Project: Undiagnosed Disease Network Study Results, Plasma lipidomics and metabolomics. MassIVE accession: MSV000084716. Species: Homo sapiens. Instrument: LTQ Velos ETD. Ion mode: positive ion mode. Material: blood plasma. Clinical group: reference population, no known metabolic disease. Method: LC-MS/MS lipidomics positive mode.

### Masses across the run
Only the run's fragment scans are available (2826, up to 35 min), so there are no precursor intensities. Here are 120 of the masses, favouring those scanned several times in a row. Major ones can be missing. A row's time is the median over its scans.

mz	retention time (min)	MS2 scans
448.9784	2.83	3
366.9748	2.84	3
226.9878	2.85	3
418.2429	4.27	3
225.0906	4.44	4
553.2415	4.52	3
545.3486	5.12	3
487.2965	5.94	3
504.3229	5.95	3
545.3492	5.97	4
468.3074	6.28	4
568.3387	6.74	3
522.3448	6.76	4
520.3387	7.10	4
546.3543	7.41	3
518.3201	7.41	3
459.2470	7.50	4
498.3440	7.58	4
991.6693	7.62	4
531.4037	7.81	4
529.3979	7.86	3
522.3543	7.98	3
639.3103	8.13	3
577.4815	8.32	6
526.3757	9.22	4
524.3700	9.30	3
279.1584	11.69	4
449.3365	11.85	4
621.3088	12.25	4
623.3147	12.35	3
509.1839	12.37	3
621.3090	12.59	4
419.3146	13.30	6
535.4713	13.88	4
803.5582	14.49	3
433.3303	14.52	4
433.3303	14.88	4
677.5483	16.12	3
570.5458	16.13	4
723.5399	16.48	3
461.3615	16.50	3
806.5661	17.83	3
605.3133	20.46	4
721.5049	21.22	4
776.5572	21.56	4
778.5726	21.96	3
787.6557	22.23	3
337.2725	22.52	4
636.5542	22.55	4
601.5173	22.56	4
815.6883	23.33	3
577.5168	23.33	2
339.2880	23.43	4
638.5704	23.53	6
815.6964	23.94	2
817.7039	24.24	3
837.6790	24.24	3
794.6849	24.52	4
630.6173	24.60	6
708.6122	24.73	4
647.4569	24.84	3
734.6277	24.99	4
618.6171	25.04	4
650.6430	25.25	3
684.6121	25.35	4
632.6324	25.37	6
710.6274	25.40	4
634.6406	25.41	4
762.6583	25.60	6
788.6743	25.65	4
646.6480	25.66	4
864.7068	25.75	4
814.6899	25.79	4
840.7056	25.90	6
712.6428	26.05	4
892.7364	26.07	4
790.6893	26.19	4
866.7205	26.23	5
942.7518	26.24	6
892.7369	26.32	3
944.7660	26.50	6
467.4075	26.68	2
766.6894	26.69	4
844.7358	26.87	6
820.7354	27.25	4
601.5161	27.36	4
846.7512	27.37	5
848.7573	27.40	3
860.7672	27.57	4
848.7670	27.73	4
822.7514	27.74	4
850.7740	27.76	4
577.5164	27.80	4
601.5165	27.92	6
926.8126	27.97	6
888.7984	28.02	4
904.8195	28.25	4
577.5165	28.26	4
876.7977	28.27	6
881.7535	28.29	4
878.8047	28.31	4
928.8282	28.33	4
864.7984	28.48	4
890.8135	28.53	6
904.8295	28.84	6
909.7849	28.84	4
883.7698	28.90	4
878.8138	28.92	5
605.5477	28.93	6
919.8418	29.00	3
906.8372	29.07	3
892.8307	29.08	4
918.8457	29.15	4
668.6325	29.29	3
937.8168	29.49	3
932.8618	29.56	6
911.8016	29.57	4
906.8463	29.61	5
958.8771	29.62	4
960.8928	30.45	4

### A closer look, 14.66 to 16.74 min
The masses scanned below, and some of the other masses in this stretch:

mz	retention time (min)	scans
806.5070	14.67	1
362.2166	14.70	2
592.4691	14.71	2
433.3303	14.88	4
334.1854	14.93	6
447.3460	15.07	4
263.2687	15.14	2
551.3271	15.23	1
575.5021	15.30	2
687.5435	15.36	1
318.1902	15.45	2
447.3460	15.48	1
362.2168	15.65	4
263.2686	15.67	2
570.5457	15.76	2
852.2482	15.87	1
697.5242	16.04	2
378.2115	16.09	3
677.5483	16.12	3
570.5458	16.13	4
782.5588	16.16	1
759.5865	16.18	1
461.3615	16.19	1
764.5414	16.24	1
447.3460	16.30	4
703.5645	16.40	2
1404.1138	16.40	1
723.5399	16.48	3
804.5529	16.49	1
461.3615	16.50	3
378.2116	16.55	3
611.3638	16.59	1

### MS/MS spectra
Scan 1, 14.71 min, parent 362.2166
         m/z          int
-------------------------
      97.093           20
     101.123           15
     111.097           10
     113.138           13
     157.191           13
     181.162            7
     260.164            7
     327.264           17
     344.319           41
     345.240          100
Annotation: Ion formula C17H32NO7+; adduct and structure open. This scan alone may not settle the call. Much of the strong signal is not assigned to this ion.

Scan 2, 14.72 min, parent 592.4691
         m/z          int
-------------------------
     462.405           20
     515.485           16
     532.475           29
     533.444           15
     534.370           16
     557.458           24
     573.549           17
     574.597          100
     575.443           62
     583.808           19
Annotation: Ion formula C32H67NO6P+; adduct and structure open. This scan alone may not settle the call.

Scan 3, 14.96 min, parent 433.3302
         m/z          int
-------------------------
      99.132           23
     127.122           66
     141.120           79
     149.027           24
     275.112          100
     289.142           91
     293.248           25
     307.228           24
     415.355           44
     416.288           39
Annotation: Ion formula probably C27H45O4+. This scan alone may not settle the call. Much of the strong signal is not assigned to this ion.

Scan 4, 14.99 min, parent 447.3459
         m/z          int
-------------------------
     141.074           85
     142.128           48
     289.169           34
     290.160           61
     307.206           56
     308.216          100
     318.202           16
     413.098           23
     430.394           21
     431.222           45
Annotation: Ion formula probably C28H47O4+. This scan alone may not settle the call. Much of the strong signal is not assigned to this ion.

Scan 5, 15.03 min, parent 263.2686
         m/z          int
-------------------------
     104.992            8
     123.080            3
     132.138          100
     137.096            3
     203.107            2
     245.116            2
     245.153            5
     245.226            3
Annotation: Ion formula probably C14H35N2O2+.

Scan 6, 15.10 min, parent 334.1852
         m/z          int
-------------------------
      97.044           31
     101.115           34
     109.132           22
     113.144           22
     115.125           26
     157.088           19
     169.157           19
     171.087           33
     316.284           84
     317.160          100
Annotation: Mass differences fit NH3 to 317.160. By mass alone: 171.087 C6H11N4O2+.

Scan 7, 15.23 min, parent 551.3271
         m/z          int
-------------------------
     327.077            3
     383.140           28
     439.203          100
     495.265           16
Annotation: Assigned product ions: 495.265 C30H40O4P+, 439.203 C26H32O4P+, 383.140 C22H24O4P+. Tentatively bis(2,4-ditert-butylphenyl) phenyl phosphate, CC(C)(C)c1ccc(OP(=O)(Oc2ccccc2)Oc2ccc(C(C)(C)C)cc2C(C)(C)C)c(C(C)(C)C)c1 (C34H47O4P, [M+H]+). Likely class: Organic phosphoric acids and derivatives.
Chance of each structure for C34H47O4P [M+H]+:
bis(2,4-ditert-butylphenyl) phenyl phosphate, CC(C)(C)c1ccc(OP(=O)(Oc2ccccc2)Oc2ccc(C(C)(C)C)cc2C(C)(C)C)c(C(C)(C)C)c1 (55%)
something else (45%)

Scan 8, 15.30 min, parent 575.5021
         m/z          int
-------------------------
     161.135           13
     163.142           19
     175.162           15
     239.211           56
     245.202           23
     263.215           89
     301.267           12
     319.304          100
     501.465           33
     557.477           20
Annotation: Ion formula probably C37H67O4+.

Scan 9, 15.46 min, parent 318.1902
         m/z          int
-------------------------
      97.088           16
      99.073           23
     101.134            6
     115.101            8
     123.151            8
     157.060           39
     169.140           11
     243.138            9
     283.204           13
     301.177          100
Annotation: Ion formula C15H28NO6+; adduct and structure open. This scan alone may not settle the call. Much of the strong signal is not assigned to this ion.

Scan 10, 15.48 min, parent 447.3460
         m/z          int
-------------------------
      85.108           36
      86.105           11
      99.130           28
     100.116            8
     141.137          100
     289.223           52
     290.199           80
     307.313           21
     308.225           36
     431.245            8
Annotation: Ion formula probably C28H47O4+. This scan alone may not settle the call. Much of the strong signal is not assigned to this ion.

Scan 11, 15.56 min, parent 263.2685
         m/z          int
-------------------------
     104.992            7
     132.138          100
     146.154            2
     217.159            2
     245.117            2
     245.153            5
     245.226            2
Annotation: Ion formula probably C14H35N2O2+.

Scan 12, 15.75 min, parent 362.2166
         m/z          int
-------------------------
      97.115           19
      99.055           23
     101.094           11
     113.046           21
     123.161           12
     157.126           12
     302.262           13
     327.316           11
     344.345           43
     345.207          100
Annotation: Ion formula C17H32NO7+; adduct and structure open. This scan alone may not settle the call. Much of the strong signal is not assigned to this ion.

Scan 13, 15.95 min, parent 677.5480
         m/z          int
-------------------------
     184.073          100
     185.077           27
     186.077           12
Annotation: Ion formula probably C37H76N2O6P+. What was isolated is the M+2 isotope of that ion.

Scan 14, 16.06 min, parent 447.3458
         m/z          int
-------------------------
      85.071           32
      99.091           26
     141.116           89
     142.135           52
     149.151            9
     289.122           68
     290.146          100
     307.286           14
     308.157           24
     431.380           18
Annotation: Ion formula probably C28H47O4+. This scan alone may not settle the call. Much of the strong signal is not assigned to this ion.

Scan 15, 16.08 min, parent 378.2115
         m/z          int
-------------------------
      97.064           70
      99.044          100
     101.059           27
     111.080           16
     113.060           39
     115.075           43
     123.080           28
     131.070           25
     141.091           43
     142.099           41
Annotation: Ion formula probably C17H32NO8+. This scan alone may not settle the call.

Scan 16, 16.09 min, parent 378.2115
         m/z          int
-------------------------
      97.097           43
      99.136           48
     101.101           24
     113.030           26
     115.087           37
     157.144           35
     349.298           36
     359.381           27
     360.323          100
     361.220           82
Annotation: Ion formula probably C17H32NO8+. This scan alone may not settle the call. Much of the strong signal is not assigned to this ion.

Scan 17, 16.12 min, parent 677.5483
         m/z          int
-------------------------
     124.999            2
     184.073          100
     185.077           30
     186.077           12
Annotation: Ion formula probably C37H76N2O6P+. What was isolated is the M+2 isotope of that ion.

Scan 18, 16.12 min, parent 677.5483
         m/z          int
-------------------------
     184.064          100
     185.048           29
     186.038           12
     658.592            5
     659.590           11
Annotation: A weak lead: SM 32:1;O2, C37H75N2O6P, [M+H]+. What was isolated is the M+2 isotope of that ion.

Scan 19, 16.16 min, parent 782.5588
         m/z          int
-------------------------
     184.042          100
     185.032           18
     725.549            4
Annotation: Ion formula probably C44H79NO8P+. What was isolated is the M+2 isotope of that ion.

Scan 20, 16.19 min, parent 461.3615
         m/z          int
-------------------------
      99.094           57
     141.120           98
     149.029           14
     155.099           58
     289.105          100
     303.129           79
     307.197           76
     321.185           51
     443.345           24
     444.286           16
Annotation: Ion formula probably C29H49O4+. This scan alone may not settle the call. Much of the strong signal is not assigned to this ion.

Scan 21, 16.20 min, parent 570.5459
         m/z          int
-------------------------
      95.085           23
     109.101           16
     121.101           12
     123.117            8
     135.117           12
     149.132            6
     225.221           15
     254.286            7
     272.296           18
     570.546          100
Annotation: By mass alone: 135.117 C10H15+, 123.117 C9H15+, 121.101 C9H13+, 109.101 C8H13+, 95.085 C7H11+.

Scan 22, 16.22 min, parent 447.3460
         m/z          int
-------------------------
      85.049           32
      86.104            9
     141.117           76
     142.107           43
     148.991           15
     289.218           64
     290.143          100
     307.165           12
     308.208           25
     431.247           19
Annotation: Ion formula probably C28H47O4+. This scan alone may not settle the call. Much of the strong signal is not assigned to this ion.

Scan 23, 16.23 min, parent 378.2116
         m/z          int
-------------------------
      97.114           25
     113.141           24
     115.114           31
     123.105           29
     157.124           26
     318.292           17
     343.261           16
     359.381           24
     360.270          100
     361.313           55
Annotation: Ion formula probably C17H32NO8+. This scan alone may not settle the call. Much of the strong signal is not assigned to this ion.

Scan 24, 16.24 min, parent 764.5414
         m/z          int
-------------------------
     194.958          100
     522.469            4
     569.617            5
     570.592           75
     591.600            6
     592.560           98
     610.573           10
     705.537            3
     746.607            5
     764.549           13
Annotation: Ion formula probably C40H79NO10P+. This scan alone may not settle the call.

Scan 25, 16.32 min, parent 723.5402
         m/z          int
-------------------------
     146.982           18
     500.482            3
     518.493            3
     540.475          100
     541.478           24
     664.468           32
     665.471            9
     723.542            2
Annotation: Assigned product ions: 664.468 C36H68NNaO6P+, 146.982 C2H5NaO4P+. A weak lead: SM 34:2;O2, C39H77N2O6P, [M+Na]+.

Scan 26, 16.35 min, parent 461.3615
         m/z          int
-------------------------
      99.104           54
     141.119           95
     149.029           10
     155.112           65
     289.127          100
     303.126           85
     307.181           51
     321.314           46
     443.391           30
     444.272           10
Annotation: Ion formula probably C29H49O4+. This scan alone may not settle the call. Much of the strong signal is not assigned to this ion.

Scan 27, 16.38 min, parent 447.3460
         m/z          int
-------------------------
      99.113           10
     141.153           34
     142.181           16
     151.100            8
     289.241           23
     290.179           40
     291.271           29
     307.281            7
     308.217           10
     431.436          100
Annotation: Ion formula probably C28H47O4+. This scan alone may not settle the call. Much of the strong signal is not assigned to this ion.

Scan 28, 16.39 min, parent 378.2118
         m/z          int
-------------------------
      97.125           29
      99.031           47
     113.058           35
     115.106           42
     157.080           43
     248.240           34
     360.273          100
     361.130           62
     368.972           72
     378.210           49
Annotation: Ion formula probably C17H32NO8+. This scan alone may not settle the call. Much of the strong signal is not assigned to this ion.

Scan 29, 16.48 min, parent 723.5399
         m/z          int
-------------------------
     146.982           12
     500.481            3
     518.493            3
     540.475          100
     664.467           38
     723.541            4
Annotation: Assigned ions: 664.467 C36H68NNaO6P+, 146.982 C2H5NaO4P+. A weak lead: SM 34:2;O2, C39H77N2O6P, [M+Na]+.

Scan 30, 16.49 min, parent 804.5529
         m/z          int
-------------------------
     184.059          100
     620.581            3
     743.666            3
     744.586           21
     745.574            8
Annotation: A weak lead: PC 38:7, C46H78NO8P, [M+H]+. This scan alone may not settle the call.

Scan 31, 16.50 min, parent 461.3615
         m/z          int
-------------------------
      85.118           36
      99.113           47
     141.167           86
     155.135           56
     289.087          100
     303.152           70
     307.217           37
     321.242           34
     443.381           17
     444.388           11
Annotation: Ion formula probably C29H49O4+. This scan alone may not settle the call. Much of the strong signal is not assigned to this ion.

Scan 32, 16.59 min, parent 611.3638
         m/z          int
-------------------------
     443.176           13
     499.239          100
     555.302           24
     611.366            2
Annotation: Assigned ions: 555.302 C36H44O3P+, 499.239 C32H36O3P+, 443.176 C28H28O3P+. Ion formula probably C40H52O3P+. Likely class: Benzene and substituted derivatives.
Chance of each structure for C40H51O3P [M+H]+:
CC(C)(C)c1ccc(OP(Oc2ccc(-c3ccccc3)cc2)Oc2ccc(C(C)(C)C)cc2C(C)(C)C)c(C(C)(C)C)c1 (in silico) (10%)
something else (90%)

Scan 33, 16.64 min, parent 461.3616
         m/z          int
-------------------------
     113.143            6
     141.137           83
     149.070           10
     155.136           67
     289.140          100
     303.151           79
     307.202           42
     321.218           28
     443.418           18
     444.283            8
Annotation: Ion formula C29H49O4+; adduct and structure open. This scan alone may not settle the call. Much of the strong signal is not assigned to this ion.

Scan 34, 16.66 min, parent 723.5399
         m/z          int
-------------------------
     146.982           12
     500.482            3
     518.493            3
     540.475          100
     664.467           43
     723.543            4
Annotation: Assigned ions: 664.467 C36H68NNaO6P+, 146.982 C2H5NaO4P+. A weak lead: SM 34:2;O2, C39H77N2O6P, [M+Na]+.

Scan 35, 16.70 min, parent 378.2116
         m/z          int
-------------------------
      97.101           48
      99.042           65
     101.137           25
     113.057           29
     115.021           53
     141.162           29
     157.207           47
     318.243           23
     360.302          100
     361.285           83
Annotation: By mass alone: 97.101 C7H13+.

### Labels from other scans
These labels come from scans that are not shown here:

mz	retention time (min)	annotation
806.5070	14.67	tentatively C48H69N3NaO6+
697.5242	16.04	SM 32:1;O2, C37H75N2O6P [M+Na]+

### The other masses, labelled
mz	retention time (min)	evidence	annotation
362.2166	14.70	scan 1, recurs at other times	probably C17H32NO7+ (the spectrum may be mixed) (perhaps background, or a peak's tail)
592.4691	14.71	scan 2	probably C32H67NO6P+
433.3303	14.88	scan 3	tentatively C27H45O4+ (the spectrum may be mixed)
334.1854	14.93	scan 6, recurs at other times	unknown (perhaps background, or a peak's tail)
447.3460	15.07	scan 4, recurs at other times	tentatively C28H47O4+ (the spectrum may be mixed) (perhaps background, or a peak's tail)
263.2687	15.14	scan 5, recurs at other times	tentatively C14H35N2O2+ (perhaps background, or a peak's tail)
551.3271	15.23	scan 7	tentatively bis(2,4-ditert-butylphenyl) phenyl phosphate, C34H47O4P [M+H]+, usually a lab contaminant
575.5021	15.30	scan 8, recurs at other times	tentatively C37H67O4+ (perhaps background, or a peak's tail)
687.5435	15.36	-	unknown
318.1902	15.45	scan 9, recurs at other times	probably C15H28NO6+ (the spectrum may be mixed) (perhaps background, or a peak's tail)
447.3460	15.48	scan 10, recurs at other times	tentatively C28H47O4+ (the spectrum may be mixed) (perhaps background, or a peak's tail)
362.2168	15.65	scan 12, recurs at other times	probably C17H32NO7+ (the spectrum may be mixed) (perhaps background, or a peak's tail)
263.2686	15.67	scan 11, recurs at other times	tentatively C14H35N2O2+ (perhaps background, or a peak's tail)
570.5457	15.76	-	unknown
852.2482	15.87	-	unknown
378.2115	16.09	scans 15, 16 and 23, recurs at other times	tentatively C17H32NO8+ (perhaps background, or a peak's tail)
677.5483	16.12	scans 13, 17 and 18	perhaps an isotope peak of C37H76N2O6P+
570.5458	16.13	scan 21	unknown
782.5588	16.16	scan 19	perhaps an isotope peak of C44H79NO8P+
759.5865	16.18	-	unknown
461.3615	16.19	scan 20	tentatively C29H49O4+ (the spectrum may be mixed)
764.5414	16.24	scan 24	tentatively C40H79NO10P+
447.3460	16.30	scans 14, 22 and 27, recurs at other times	tentatively C28H47O4+ (the spectrum may be mixed) (perhaps background, or a peak's tail)
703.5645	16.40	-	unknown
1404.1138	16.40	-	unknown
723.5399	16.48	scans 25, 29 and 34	tentatively SM 34:2;O2, C39H77N2O6P [M+Na]+
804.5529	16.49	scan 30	tentatively PC 38:7, C46H78NO8P [M+H]+
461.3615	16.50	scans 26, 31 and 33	tentatively C29H49O4+ (the spectrum may be mixed)
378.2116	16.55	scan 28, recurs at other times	tentatively C17H32NO8+ (the spectrum may be mixed) (perhaps background, or a peak's tail)
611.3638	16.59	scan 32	tentatively C40H52O3P+